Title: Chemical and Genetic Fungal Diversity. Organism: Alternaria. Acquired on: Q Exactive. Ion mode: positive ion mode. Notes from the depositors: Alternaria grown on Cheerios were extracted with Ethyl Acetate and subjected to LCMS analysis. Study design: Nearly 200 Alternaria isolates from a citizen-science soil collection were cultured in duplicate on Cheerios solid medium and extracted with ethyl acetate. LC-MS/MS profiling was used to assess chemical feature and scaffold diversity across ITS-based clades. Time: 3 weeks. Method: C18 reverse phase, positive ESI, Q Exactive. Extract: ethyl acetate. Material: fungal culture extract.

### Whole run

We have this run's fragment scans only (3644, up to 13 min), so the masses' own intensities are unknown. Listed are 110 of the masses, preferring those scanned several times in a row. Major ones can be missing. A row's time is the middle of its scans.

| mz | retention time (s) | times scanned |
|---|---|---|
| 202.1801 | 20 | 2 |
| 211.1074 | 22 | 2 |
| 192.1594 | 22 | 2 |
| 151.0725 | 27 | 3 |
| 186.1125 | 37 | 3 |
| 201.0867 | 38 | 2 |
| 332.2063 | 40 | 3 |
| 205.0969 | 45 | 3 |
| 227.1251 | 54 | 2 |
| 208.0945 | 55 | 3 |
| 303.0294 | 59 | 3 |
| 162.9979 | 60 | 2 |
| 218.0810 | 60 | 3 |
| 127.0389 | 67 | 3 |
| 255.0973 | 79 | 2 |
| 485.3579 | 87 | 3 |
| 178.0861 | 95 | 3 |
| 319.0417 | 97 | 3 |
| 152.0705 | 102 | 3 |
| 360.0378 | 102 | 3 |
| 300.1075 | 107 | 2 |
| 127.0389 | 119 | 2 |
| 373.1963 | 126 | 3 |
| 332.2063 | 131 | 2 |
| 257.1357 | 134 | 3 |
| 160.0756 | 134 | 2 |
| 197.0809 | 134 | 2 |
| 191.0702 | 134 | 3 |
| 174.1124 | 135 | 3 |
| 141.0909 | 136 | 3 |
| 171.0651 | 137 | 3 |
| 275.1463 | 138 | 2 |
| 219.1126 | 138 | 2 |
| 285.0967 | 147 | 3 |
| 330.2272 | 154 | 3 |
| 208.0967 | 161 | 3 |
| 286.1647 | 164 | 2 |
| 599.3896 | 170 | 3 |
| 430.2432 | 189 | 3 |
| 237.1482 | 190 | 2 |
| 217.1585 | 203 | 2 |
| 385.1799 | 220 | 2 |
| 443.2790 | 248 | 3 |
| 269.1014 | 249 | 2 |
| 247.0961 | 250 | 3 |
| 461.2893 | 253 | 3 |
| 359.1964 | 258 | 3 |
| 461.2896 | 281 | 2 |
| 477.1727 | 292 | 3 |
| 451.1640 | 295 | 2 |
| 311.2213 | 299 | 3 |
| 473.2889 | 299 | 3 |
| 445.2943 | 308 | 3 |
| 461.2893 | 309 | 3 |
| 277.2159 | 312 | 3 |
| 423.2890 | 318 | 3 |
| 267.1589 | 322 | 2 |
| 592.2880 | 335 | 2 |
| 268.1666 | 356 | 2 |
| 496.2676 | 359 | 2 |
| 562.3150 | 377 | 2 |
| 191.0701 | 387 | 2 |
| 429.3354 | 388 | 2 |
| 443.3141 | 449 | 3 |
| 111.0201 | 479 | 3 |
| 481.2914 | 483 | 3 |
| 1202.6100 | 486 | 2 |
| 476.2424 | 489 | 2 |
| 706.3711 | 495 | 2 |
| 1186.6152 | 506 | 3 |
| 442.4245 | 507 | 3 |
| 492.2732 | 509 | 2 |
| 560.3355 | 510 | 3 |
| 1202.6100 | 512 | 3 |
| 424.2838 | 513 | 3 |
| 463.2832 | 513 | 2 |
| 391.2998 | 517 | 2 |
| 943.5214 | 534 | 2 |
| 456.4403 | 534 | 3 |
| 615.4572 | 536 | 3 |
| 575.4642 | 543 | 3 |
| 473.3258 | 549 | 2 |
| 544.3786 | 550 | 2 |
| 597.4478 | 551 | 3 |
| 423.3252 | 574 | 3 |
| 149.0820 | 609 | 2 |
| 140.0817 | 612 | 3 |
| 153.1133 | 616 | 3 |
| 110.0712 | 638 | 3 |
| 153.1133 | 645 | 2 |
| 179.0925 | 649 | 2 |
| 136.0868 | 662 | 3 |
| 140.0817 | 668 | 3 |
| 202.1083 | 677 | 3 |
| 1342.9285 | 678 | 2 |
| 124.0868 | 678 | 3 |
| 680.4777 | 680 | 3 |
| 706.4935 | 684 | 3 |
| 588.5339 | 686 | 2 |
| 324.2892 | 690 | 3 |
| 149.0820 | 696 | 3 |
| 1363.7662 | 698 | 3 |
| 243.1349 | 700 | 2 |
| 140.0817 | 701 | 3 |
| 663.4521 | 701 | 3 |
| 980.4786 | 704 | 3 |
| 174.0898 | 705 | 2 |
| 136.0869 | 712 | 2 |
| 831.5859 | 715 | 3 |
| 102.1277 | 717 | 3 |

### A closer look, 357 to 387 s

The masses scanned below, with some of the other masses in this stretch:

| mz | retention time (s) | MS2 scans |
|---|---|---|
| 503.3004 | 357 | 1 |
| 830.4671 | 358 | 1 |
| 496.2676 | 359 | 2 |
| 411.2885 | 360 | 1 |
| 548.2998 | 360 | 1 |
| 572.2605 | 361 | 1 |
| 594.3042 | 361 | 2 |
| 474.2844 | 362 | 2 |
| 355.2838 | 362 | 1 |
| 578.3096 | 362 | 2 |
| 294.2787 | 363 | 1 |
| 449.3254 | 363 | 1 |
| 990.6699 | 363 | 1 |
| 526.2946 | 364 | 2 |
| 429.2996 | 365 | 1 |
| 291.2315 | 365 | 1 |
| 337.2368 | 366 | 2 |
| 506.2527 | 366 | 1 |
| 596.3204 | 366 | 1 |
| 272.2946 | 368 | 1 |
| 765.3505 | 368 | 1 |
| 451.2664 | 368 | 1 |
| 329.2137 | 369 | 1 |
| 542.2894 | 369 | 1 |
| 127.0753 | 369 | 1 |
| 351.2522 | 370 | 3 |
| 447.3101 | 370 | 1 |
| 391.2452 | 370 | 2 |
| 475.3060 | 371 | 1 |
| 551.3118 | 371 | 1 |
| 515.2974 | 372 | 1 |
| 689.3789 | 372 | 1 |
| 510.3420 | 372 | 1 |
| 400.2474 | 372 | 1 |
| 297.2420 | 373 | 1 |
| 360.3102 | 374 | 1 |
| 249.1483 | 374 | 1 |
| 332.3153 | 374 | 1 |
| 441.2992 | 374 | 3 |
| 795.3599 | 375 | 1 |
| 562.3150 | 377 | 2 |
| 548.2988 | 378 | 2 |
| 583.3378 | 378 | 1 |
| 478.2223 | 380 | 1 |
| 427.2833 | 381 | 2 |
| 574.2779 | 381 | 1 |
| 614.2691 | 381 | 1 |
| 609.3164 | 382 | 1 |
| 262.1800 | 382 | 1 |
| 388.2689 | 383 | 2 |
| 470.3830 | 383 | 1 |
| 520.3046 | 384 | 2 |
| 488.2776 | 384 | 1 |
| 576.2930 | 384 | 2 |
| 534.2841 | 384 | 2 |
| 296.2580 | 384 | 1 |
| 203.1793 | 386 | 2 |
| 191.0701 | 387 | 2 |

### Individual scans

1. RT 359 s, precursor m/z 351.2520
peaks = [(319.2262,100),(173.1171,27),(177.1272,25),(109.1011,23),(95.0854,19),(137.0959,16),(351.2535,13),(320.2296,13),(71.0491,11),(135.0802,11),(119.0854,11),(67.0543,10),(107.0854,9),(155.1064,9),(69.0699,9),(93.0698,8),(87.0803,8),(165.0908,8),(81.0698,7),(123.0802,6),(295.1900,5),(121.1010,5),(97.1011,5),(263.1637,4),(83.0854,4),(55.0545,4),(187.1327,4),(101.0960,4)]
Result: Likely formula C21H34O4 ([M+H]+, ion C21H35O4+). Confidence 0.81.
Assigned peaks:
- 351.2535 = C21H35O4+ (precursor)
- 319.2262 = C20H31O3+ (loss of CH4O)
- 295.1900 = C17H27O4+ (loss of C4H8)
- 263.1637 = C16H23O3+ (loss of C5H12O)
- 187.1327 = C10H19O3+ (loss of C11H16O)
- 177.1272 = C12H17O+ (loss of C9H18O3)
- 173.1171 = C9H17O3+ (loss of C12H18O)
- 165.0908 = C10H13O2+ (loss of C11H22O2)
- 155.1064 = C9H15O2+ (loss of C12H20O2)
- 137.0959 = C9H13O+
- 135.0802 = C9H11O+
- 123.0802 = C8H11O+
- 119.0854 = C9H11+
- 109.1011 = C8H13+
- 107.0854 = C8H11+
- 101.0960 = C6H13O+
- 97.1011 = C7H13+
- 95.0854 = C7H11+
- 93.0698 = C7H9+
- 87.0803 = C5H11O+
- 83.0854 = C6H11+
- 81.0698 = C6H9+
- 71.0491 = C4H7O+
- 69.0699 = C5H9+
- 67.0543 = C5H7+
- 55.0545 = C4H7+

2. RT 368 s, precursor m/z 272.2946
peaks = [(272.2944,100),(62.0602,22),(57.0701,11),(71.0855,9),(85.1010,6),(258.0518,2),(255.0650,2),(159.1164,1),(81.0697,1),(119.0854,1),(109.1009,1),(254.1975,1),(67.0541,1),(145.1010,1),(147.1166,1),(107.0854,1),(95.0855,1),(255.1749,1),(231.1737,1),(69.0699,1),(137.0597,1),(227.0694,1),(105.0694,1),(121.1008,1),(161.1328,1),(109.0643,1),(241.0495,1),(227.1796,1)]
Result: Likely formula C17H37NO ([M+H]+, ion C17H38NO+). Confidence 0.93.
Assigned peaks:
- 272.2944 = C17H38NO+ (precursor)
- 109.1009 = C8H13+
- 95.0855 = C7H11+
- 85.1010 = C6H13+ (loss of C11H25NO)
- 81.0697 = C6H9+
- 71.0855 = C5H11+
- 69.0699 = C5H9+
- 67.0541 = C5H7+
- 62.0602 = C2H8NO+
- 57.0701 = C4H9+
Candidates for C17H37NO [M+H]+, with the chance of each:
- CCCCCCCCCCCCCC(C)NCCO (in silico) (0.12)
- 2-pentadecoxyethanamine, CCCCCCCCCCCCCCCOCCN (0.10)
- other (0.78)

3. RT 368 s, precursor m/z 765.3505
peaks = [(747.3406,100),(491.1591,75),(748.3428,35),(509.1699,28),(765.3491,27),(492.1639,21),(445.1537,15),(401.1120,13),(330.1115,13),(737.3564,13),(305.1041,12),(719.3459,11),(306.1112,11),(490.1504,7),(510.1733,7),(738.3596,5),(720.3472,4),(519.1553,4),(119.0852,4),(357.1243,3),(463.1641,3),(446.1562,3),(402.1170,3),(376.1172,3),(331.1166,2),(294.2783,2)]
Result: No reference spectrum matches. No formula scored well. Mass differences fit H2O to 747.3406, CO to 737.3564, CH2O2 to 719.3459.

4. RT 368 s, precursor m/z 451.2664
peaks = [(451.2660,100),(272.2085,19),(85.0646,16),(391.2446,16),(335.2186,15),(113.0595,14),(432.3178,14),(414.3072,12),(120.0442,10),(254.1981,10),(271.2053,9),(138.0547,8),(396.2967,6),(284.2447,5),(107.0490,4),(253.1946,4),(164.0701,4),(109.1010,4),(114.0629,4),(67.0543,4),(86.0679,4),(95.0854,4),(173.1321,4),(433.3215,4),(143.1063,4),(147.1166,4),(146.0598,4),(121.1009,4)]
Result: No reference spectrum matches. No formula scored well. Mass differences fit C2H4O2 to 391.2446. By mass alone: 173.1321 C13H17+, 147.1166 C11H15+, 143.1063 C8H15O2+, 138.0547 C7H8NO2+, 113.0595 C6H9O2+, 109.1010 C8H13+, 107.0490 C7H7O+, 95.0854 C7H11+, 85.0646 C5H9O+, 67.0543 C5H7+.

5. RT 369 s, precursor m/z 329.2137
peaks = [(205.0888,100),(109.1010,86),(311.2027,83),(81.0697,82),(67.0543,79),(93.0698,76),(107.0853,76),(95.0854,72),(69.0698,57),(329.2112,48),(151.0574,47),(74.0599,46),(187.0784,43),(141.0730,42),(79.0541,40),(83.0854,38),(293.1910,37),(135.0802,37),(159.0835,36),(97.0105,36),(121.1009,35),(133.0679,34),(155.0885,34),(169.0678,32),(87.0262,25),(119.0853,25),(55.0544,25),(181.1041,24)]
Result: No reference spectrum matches. No formula scored well. Mass differences fit H2O to 311.2027. By mass alone: 119.0853 C9H11+, 109.1010 C8H13+, 107.0853 C8H11+, 95.0854 C7H11+, 93.0698 C7H9+, 83.0854 C6H11+, 81.0697 C6H9+, 79.0541 C6H7+, 74.0599 C3H8NO+, 69.0698 C5H9+, 67.0543 C5H7+, 55.0544 C4H7+.

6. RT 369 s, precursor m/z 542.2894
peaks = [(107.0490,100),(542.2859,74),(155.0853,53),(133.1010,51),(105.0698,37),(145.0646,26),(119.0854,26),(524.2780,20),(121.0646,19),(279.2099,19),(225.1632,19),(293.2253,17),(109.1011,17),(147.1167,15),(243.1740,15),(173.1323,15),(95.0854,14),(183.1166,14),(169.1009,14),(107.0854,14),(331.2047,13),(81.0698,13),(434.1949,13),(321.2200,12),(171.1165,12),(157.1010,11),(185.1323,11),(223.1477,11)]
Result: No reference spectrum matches. Tentative formulas, best first: C34H40NO5+, score 0.88; C26H44N3O7S+, score 0.10. If C34H40NO5+: fragment formulas: 524.2780 C34H38NO4+, 434.1949 C26H28NO5+, 331.2047 C24H27O+, 321.2200 C23H29O+, 293.2253 C22H29+, 279.2099 C21H27+, 243.1740 C17H23O+, 225.1632 C17H21+, 223.1477 C17H19+, 185.1323 C14H17+, 183.1166 C14H15+, 173.1323 C13H17+, 171.1165 C13H15+, 169.1009 C13H13+, 157.1010 C12H13+, 155.0853 C12H11+, 147.1167 C11H15+, 145.0646 C10H9O+, 133.1010 C10H13+, 121.0646 C8H9O+, 119.0854 C9H11+, 109.1011 C8H13+, 107.0854 C8H11+, 107.0490 C7H7O+, 105.0698 C8H9+, 95.0854 C7H11+, 81.0698 C6H9+. Mass differences fit H2O to 524.2780.

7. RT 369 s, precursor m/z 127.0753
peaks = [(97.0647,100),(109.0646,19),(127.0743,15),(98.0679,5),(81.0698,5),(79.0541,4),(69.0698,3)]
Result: The ion is C7H11O2+. Confidence 1.00.
Assigned peaks:
- 127.0743 = C7H11O2+ (precursor)
- 109.0646 = C7H9O+ (loss of H2O)
- 97.0647 = C6H9O+ (loss of CH2O)
- 81.0698 = C6H9+ (loss of CH2O2)
- 79.0541 = C6H7+ (loss of CH4O2)

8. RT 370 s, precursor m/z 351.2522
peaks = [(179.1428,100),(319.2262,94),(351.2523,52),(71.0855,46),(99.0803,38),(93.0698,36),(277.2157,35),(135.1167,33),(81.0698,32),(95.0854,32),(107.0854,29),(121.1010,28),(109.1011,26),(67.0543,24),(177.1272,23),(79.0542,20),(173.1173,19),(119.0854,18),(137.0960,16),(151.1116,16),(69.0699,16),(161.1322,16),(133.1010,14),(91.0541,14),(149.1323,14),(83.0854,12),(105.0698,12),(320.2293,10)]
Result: The ion is C21H35O4+. Confidence 1.00.
Assigned peaks:
- 351.2523 = C21H35O4+ (precursor)
- 319.2262 = C20H31O3+ (loss of CH4O)
- 277.2157 = C18H29O2+ (loss of C3H6O2)
- 179.1428 = C12H19O+ (loss of C9H16O3)
- 177.1272 = C12H17O+ (loss of C9H18O3)
- 173.1173 = C9H17O3+ (loss of C12H18O)
- 161.1322 = C12H17+ (loss of C9H18O4)
- 151.1116 = C10H15O+
- 149.1323 = C11H17+
- 137.0960 = C9H13O+
- 135.1167 = C10H15+
- 133.1010 = C10H13+
- 119.0854 = C9H11+
- 109.1011 = C8H13+
- 107.0854 = C8H11+
- 105.0698 = C8H9+
- 99.0803 = C6H11O+
- 95.0854 = C7H11+
- 93.0698 = C7H9+
- 91.0541 = C7H7+
- 83.0854 = C6H11+
- 81.0698 = C6H9+
- 79.0542 = C6H7+
- 71.0855 = C5H11+
- 69.0699 = C5H9+
- 67.0543 = C5H7+

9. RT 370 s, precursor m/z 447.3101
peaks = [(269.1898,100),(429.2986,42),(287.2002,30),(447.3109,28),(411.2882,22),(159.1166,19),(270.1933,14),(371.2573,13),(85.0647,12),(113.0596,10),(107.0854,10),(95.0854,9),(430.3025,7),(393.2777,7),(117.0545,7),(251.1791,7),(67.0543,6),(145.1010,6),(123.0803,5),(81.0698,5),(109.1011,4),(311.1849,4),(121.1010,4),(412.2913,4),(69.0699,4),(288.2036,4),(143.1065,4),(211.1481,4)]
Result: The ion is C27H43O5+. Confidence 1.00. Likely class: Steroids and steroid derivatives.
Assigned peaks:
- 447.3109 = C27H43O5+ (precursor)
- 429.2986 = C27H41O4+ (loss of H2O)
- 411.2882 = C27H39O3+ (loss of 2 H2O)
- 393.2777 = C27H37O2+ (loss of 3 H2O)
- 371.2573 = C24H35O3+ (loss of C3H8O2)
- 311.1849 = C17H27O5+ (loss of C10H16)
- 287.2002 = C19H27O2+ (loss of C8H16O3)
- 269.1898 = C19H25O+ (loss of C8H18O4)
- 159.1166 = C12H15+
- 145.1010 = C11H13+
- 123.0803 = C8H11O+
- 117.0545 = C5H9O3+
- 113.0596 = C6H9O2+
- 109.1011 = C8H13+
- 107.0854 = C8H11+
- 95.0854 = C7H11+
- 85.0647 = C5H9O+
- 81.0698 = C6H9+
- 67.0543 = C5H7+

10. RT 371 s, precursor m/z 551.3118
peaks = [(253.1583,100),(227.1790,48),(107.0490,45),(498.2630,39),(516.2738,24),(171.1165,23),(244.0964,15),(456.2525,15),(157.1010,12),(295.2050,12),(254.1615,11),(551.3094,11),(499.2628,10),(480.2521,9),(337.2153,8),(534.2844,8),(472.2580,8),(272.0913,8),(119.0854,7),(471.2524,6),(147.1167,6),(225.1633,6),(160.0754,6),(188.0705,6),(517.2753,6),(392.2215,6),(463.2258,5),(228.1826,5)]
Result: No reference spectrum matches. Tentative formulas, best first: C32H43N2O6+, score 0.48. Mass differences fit H2O + NH3 to 516.2738. By mass alone: 171.1165 C13H15+, 157.1010 C12H13+, 147.1167 C11H15+, 119.0854 C9H11+, 107.0490 C7H7O+.

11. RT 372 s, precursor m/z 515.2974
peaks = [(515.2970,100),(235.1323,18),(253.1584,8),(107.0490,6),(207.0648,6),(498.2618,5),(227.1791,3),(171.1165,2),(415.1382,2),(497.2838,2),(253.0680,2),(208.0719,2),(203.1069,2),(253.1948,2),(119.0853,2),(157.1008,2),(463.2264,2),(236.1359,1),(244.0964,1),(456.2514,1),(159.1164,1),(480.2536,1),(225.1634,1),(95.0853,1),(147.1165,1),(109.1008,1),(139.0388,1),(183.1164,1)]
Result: Best ion formula, uncertain: C28H44NaO7+. Confidence 0.59.
Assigned peaks:
- 515.2970 = C28H44NaO7+ (precursor)
- 253.1948 = C19H25+
- 253.1584 = C18H21O+
- 253.0680 = C10H14NaO6+
- 235.1323 = C14H19O3+
- 227.1791 = C17H23+
- 225.1634 = C17H21+
- 207.0648 = C11H11O4+
- 203.1069 = C13H15O2+
- 183.1164 = C14H15+
- 171.1165 = C13H15+
- 159.1164 = C12H15+
- 157.1008 = C12H13+
- 147.1165 = C11H15+
- 139.0388 = C7H7O3+
- 119.0853 = C9H11+
- 109.1008 = C8H13+
- 107.0490 = C7H7O+
- 95.0853 = C7H11+

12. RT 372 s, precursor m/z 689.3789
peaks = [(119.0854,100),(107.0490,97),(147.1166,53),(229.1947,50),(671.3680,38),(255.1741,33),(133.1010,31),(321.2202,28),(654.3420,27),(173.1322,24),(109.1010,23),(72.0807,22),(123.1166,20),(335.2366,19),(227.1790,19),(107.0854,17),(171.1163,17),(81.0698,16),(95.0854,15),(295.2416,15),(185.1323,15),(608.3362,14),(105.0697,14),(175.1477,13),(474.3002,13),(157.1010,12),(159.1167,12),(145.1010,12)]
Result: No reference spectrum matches. Tentative formulas, best first: C40H53N2O8+, score 0.53. Top candidate: [M+H]+ of C40H52N2O8. If C40H53N2O8+: assigned ions: 671.3680 C40H51N2O7+, 654.3420 C40H48NO7+, 608.3362 C39H46NO5+, 474.3002 C31H40NO3+, 335.2366 C24H31O+, 321.2202 C23H29O+, 295.2416 C22H31+, 255.1741 C18H23O+, 229.1947 C17H25+, 227.1790 C17H23+, 185.1323 C14H17+, 175.1477 C13H19+, 173.1322 C13H17+, 171.1163 C13H15+, 159.1167 C12H15+, 157.1010 C12H13+, 147.1166 C11H15+, 145.1010 C11H13+, 133.1010 C10H13+, 123.1166 C9H15+, 119.0854 C9H11+, 109.1010 C8H13+, 107.0854 C8H11+, 107.0490 C7H7O+, 105.0697 C8H9+, 95.0854 C7H11+, 81.0698 C6H9+, 72.0807 C4H10N+. Mass differences fit H2O to 671.3680, H2O + NH3 to 654.3420.

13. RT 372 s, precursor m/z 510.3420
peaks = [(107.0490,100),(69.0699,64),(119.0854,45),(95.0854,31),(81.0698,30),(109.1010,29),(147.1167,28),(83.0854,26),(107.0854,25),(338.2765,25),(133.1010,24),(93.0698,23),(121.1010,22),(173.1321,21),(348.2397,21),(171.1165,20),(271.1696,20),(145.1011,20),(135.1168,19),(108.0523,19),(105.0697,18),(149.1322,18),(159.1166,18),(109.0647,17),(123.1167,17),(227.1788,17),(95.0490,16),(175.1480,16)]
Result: Best ion formula, uncertain: C28H48NO7+. Another ion of the same compound would help confirm this. Confidence 0.67.
Assigned peaks:
- 271.1696 = C18H23O2+
- 227.1788 = C17H23+
- 175.1480 = C13H19+
- 173.1321 = C13H17+
- 171.1165 = C13H15+
- 159.1166 = C12H15+
- 149.1322 = C11H17+
- 147.1167 = C11H15+
- 145.1011 = C11H13+
- 135.1168 = C10H15+
- 133.1010 = C10H13+
- 123.1167 = C9H15+
- 119.0854 = C9H11+
- 109.1010 = C8H13+
- 109.0647 = C7H9O+
- 107.0854 = C8H11+
- 107.0490 = C7H7O+
- 105.0697 = C8H9+
- 95.0854 = C7H11+
- 95.0490 = C6H7O+
- 93.0698 = C7H9+
- 83.0854 = C6H11+
- 81.0698 = C6H9+
- 69.0699 = C5H9+

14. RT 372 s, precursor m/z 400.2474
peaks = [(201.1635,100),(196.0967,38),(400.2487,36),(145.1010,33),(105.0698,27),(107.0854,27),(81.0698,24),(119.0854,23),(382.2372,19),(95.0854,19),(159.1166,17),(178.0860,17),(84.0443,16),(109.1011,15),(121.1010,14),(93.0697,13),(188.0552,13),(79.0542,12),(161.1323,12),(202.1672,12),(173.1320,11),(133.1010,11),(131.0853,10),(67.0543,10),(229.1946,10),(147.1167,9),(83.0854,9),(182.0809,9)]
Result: Formula C24H33NO4, ion [M+H]+. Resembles Altersetin (CC=CC=CC1C=CC2CC(C)CCC2C1(C)C(O)=C1C(=O)C(C(C)O)N=C1O) but not peak for peak; possibly an isomer. Alternative with the same formula: CC=CC=CC1C=CC2CC(C)CCC2C1(C)C(=O)c1c(O)[nH]c(C(C)O)c1O.
Assigned peaks:
- 400.2487 = C24H34NO4+ (precursor)
- 382.2372 = C24H32NO3+ (loss of H2O)
- 201.1635 = C15H21+ (loss of C9H13NO4)
- 196.0967 = C10H14NO3+
- 182.0809 = C9H12NO3+
- 178.0860 = C10H12NO2+
- 173.1320 = C13H17+
- 161.1323 = C12H17+
- 159.1166 = C12H15+
- 147.1167 = C11H15+
- 145.1010 = C11H13+
- 133.1010 = C10H13+
- 131.0853 = C10H11+
- 119.0854 = C9H11+
- 109.1011 = C8H13+
- 107.0854 = C8H11+
- 105.0698 = C8H9+
- 95.0854 = C7H11+
- 93.0697 = C7H9+
- 84.0443 = C4H6NO+
- 81.0698 = C6H9+
- 79.0542 = C6H7+

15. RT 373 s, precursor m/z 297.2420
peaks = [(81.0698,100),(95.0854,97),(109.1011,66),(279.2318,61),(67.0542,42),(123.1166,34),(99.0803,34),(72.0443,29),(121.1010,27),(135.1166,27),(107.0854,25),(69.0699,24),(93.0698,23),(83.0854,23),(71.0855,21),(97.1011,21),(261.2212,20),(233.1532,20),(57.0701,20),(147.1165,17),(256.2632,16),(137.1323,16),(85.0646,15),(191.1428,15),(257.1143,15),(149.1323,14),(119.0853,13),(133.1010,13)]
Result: The ion is C18H33O3+. Confidence 1.00.
Assigned peaks:
- 279.2318 = C18H31O2+ (loss of H2O)
- 261.2212 = C18H29O+ (loss of 2 H2O)
- 149.1323 = C11H17+ (loss of C7H16O3)
- 147.1165 = C11H15+
- 137.1323 = C10H17+ (loss of C8H16O3)
- 135.1166 = C10H15+ (loss of C8H18O3)
- 133.1010 = C10H13+
- 123.1166 = C9H15+ (loss of C9H18O3)
- 119.0853 = C9H11+
- 109.1011 = C8H13+ (loss of C10H20O3)
- 107.0854 = C8H11+ (loss of C10H22O3)
- 99.0803 = C6H11O+ (loss of C12H22O2)
- 97.1011 = C7H13+
- 95.0854 = C7H11+
- 93.0698 = C7H9+
- 85.0646 = C5H9O+
- 83.0854 = C6H11+
- 81.0698 = C6H9+
- 71.0855 = C5H11+
- 69.0699 = C5H9+
- 67.0542 = C5H7+
- 57.0701 = C4H9+

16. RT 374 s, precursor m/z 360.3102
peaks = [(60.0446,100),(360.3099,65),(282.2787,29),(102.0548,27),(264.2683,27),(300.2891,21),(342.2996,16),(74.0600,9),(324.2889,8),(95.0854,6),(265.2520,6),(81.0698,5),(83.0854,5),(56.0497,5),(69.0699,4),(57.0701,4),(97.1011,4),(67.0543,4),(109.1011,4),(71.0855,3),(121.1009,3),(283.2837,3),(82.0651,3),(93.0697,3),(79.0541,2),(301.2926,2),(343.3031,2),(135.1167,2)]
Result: C20H41NO4, seen as [M+H]+: Cer 20:0;O3. Only the total of carbons and double bonds is known.
Assigned peaks:
- 360.3099 = C20H42NO4+ (precursor)
- 342.2996 = C20H40NO3+ (loss of H2O)
- 324.2889 = C20H38NO2+ (loss of 2 H2O)
- 300.2891 = C18H38NO2+ (loss of C2H4O2)
- 282.2787 = C18H36NO+ (loss of C2H6O3)
- 265.2520 = C18H33O+
- 264.2683 = C18H34N+
- 135.1167 = C10H15+
- 109.1011 = C8H13+
- 102.0548 = C4H8NO2+
- 97.1011 = C7H13+
- 95.0854 = C7H11+
- 93.0697 = C7H9+
- 83.0854 = C6H11+
- 82.0651 = C5H8N+
- 81.0698 = C6H9+
- 79.0541 = C6H7+
- 74.0600 = C3H8NO+
- 71.0855 = C5H11+
- 69.0699 = C5H9+
- 67.0543 = C5H7+
- 60.0446 = C2H6NO+
- 57.0701 = C4H9+
- 56.0497 = C3H6N+

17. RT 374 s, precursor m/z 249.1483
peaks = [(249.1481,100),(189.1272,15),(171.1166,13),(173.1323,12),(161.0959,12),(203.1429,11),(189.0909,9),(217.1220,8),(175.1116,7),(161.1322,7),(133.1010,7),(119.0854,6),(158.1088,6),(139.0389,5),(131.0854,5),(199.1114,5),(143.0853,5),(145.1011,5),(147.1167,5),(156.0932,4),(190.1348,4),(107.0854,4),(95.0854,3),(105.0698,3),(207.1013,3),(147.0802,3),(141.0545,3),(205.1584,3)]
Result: The ion is C15H21O3+. Confidence 1.00.
Assigned peaks:
- 249.1481 = C15H21O3+ (precursor)
- 217.1220 = C14H17O2+ (loss of CH4O)
- 207.1013 = C12H15O3+ (loss of C3H6)
- 205.1584 = C14H21O+ (loss of CO2)
- 203.1429 = C14H19O+ (loss of CH2O2)
- 199.1114 = C14H15O+
- 190.1348 = C13H18O+•
- 189.1272 = C13H17O+ (loss of C2H4O2)
- 189.0909 = C12H13O2+ (loss of C3H8O)
- 175.1116 = C12H15O+ (loss of C3H6O2)
- 173.1323 = C13H17+ (loss of C2H4O3)
- 171.1166 = C13H15+ (loss of C2H6O3)
- 161.1322 = C12H17+ (loss of C3H4O3)
- 161.0959 = C11H13O+ (loss of C4H8O2)
- 158.1088 = C12H14+•
- 156.0932 = C12H12+•
- 147.1167 = C11H15+ (loss of C4H6O3)
- 147.0802 = C10H11O+ (loss of C5H10O2)
- 145.1011 = C11H13+ (loss of C4H8O3)
- 143.0853 = C11H11+ (loss of C4H10O3)
- 141.0545 = C7H9O3+ (loss of C8H12)
- 139.0389 = C7H7O3+ (loss of C8H14)
- 133.1010 = C10H13+ (loss of C5H8O3)
- 131.0854 = C10H11+ (loss of C5H10O3)
- 119.0854 = C9H11+ (loss of C6H10O3)
- 107.0854 = C8H11+ (loss of C7H10O3)
- 105.0698 = C8H9+ (loss of C7H12O3)
- 95.0854 = C7H11+ (loss of C8H10O3)

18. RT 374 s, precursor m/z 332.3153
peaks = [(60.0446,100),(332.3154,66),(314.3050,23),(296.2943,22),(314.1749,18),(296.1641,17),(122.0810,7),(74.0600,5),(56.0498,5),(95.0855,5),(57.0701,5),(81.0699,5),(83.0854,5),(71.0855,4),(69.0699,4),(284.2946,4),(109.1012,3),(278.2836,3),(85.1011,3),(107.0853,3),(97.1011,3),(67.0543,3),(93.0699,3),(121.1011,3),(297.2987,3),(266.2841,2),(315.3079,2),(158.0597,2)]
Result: Likely formula C19H41NO3 ([M+H]+, ion C19H42NO3+). Confidence 0.81.
Assigned peaks:
- 332.3154 = C19H42NO3+ (precursor)
- 314.3050 = C19H40NO2+ (loss of H2O)
- 296.2943 = C19H38NO+ (loss of 2 H2O)
- 122.0810 = C4H12NO3+
- 95.0855 = C7H11+
- 83.0854 = C6H11+
- 81.0699 = C6H9+
- 74.0600 = C3H8NO+
- 71.0855 = C5H11+
- 69.0699 = C5H9+
- 60.0446 = C2H6NO+
- 57.0701 = C4H9+
- 56.0498 = C3H6N+

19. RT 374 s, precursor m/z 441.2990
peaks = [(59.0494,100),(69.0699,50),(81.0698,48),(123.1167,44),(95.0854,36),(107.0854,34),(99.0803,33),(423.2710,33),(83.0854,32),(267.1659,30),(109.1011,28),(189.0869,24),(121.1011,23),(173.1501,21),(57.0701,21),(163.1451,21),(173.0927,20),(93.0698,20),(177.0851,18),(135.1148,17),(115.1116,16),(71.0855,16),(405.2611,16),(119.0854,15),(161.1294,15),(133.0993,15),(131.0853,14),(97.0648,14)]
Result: The ion is C28H41O4+. Confidence 0.93.
Assigned peaks:
- 131.0853 = C10H11+
- 123.1167 = C9H15+
- 119.0854 = C9H11+
- 115.1116 = C7H15O+
- 109.1011 = C8H13+
- 107.0854 = C8H11+
- 99.0803 = C6H11O+
- 97.0648 = C6H9O+
- 95.0854 = C7H11+
- 93.0698 = C7H9+
- 83.0854 = C6H11+
- 81.0698 = C6H9+
- 71.0855 = C5H11+
- 69.0699 = C5H9+
- 59.0494 = C3H7O+
- 57.0701 = C4H9+

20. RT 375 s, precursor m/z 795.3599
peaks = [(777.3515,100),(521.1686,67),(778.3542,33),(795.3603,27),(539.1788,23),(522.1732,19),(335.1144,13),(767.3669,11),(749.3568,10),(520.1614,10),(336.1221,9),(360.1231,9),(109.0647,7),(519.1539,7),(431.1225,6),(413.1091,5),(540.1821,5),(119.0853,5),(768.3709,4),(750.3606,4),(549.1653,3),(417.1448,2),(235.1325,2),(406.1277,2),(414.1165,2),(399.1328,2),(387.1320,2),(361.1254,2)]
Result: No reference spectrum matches. No formula scored well. Mass differences fit CO to 767.3669. By mass alone: 109.0647 C7H9O+.

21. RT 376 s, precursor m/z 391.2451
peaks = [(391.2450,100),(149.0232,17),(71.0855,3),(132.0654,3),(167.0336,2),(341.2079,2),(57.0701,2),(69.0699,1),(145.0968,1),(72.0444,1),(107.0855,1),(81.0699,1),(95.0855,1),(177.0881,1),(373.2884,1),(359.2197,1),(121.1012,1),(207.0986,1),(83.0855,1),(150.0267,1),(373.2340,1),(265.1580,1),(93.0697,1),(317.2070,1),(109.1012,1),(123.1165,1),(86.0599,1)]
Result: Best ion formula, uncertain: C21H36NaO5+. This scan alone may not settle the call. Confidence 0.81.
Assigned peaks:
- 391.2450 = C21H36NaO5+ (precursor)
- 359.2197 = C20H32NaO4+ (loss of CH4O)
- 207.0986 = C10H16NaO3+ (loss of C11H20O2)
- 177.0881 = C9H14NaO2+
- 167.0336 = C8H7O4+
- 149.0232 = C8H5O3+
- 107.0855 = C8H11+
- 95.0855 = C7H11+
- 83.0855 = C6H11+
- 81.0699 = C6H9+
- 71.0855 = C5H11+
- 69.0699 = C5H9+
- 57.0701 = C4H9+

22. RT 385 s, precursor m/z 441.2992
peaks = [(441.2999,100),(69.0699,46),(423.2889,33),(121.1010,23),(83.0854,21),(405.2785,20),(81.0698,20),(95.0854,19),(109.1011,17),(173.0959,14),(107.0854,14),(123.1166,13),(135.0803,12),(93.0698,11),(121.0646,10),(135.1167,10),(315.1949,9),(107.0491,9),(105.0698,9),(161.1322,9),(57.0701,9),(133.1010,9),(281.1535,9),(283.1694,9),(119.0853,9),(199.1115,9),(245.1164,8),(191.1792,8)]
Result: The ion is C28H41O4+. Confidence 0.99.
Assigned peaks:
- 441.2999 = C28H41O4+ (precursor)
- 423.2889 = C28H39O3+ (loss of H2O)
- 405.2785 = C28H37O2+ (loss of 2 H2O)
- 315.1949 = C20H27O3+ (loss of C8H14O)
- 283.1694 = C19H23O2+ (loss of C9H18O2)
- 281.1535 = C19H21O2+ (loss of C9H20O2)
- 245.1164 = C15H17O3+ (loss of C13H24O)
- 199.1115 = C14H15O+
- 191.1792 = C14H23+
- 173.0959 = C12H13O+
- 161.1322 = C12H17+
- 135.1167 = C10H15+
- 135.0803 = C9H11O+
- 133.1010 = C10H13+
- 123.1166 = C9H15+
- 121.0646 = C8H9O+
- 119.0853 = C9H11+
- 109.1011 = C8H13+
- 107.0854 = C8H11+
- 107.0491 = C7H7O+
- 105.0698 = C8H9+
- 95.0854 = C7H11+
- 93.0698 = C7H9+
- 83.0854 = C6H11+
- 81.0698 = C6H9+
- 69.0699 = C5H9+
- 57.0701 = C4H9+

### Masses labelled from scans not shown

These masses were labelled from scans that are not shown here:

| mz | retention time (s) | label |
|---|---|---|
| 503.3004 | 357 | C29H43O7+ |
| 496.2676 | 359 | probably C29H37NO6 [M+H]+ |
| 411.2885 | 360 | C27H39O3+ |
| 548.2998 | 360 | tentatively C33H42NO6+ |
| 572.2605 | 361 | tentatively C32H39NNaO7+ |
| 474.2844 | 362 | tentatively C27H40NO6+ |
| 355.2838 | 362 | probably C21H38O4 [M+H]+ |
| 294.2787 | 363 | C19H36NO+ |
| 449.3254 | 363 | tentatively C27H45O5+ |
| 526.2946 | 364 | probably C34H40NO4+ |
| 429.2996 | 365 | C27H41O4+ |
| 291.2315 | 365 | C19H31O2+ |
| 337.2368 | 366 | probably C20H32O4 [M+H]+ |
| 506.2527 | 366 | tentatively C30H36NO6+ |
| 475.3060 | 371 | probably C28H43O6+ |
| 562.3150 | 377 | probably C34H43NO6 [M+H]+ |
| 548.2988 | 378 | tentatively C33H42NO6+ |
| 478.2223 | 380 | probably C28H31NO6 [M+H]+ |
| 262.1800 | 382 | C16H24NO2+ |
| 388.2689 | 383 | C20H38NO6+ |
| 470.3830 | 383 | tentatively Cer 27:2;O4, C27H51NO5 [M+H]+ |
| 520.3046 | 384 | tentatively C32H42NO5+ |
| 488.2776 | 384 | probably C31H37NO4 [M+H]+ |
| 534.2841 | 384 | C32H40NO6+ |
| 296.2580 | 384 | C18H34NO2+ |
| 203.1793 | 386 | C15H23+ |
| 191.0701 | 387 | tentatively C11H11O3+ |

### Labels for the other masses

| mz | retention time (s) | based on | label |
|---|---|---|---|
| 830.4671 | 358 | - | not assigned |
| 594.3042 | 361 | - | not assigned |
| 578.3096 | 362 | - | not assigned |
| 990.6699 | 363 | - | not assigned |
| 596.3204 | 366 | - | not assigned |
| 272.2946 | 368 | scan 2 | probably C17H37NO [M+H]+ |
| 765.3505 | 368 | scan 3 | not assigned |
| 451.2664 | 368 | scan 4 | not assigned |
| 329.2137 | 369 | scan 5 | not assigned |
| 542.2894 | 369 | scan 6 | not assigned |
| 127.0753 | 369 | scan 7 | C7H11O2+ |
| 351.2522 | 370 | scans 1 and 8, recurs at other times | probably C21H34O4 [M+H]+ (perhaps background, or a peak's tail) |
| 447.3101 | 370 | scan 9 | C27H43O5+ |
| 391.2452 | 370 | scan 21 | tentatively C21H36NaO5+ |
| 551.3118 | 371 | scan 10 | not assigned |
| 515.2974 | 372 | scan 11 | tentatively C28H44NaO7+ |
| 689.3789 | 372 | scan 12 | not assigned |
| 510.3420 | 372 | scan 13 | tentatively C28H48NO7+ |
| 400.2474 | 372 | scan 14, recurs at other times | tentatively Altersetin or an isomer, C24H33NO4 [M+H]+ (perhaps background, or a peak's tail) |
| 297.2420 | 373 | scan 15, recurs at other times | C18H33O3+ (perhaps background, or a peak's tail) |
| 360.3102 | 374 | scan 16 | putatively Cer 20:0;O3, C20H41NO4 [M+H]+ |
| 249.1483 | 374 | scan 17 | C15H21O3+ |
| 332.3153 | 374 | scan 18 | probably C19H41NO3 [M+H]+ |
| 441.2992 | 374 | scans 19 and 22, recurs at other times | C28H41O4+ (perhaps background, or a peak's tail) |
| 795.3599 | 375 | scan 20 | not assigned |
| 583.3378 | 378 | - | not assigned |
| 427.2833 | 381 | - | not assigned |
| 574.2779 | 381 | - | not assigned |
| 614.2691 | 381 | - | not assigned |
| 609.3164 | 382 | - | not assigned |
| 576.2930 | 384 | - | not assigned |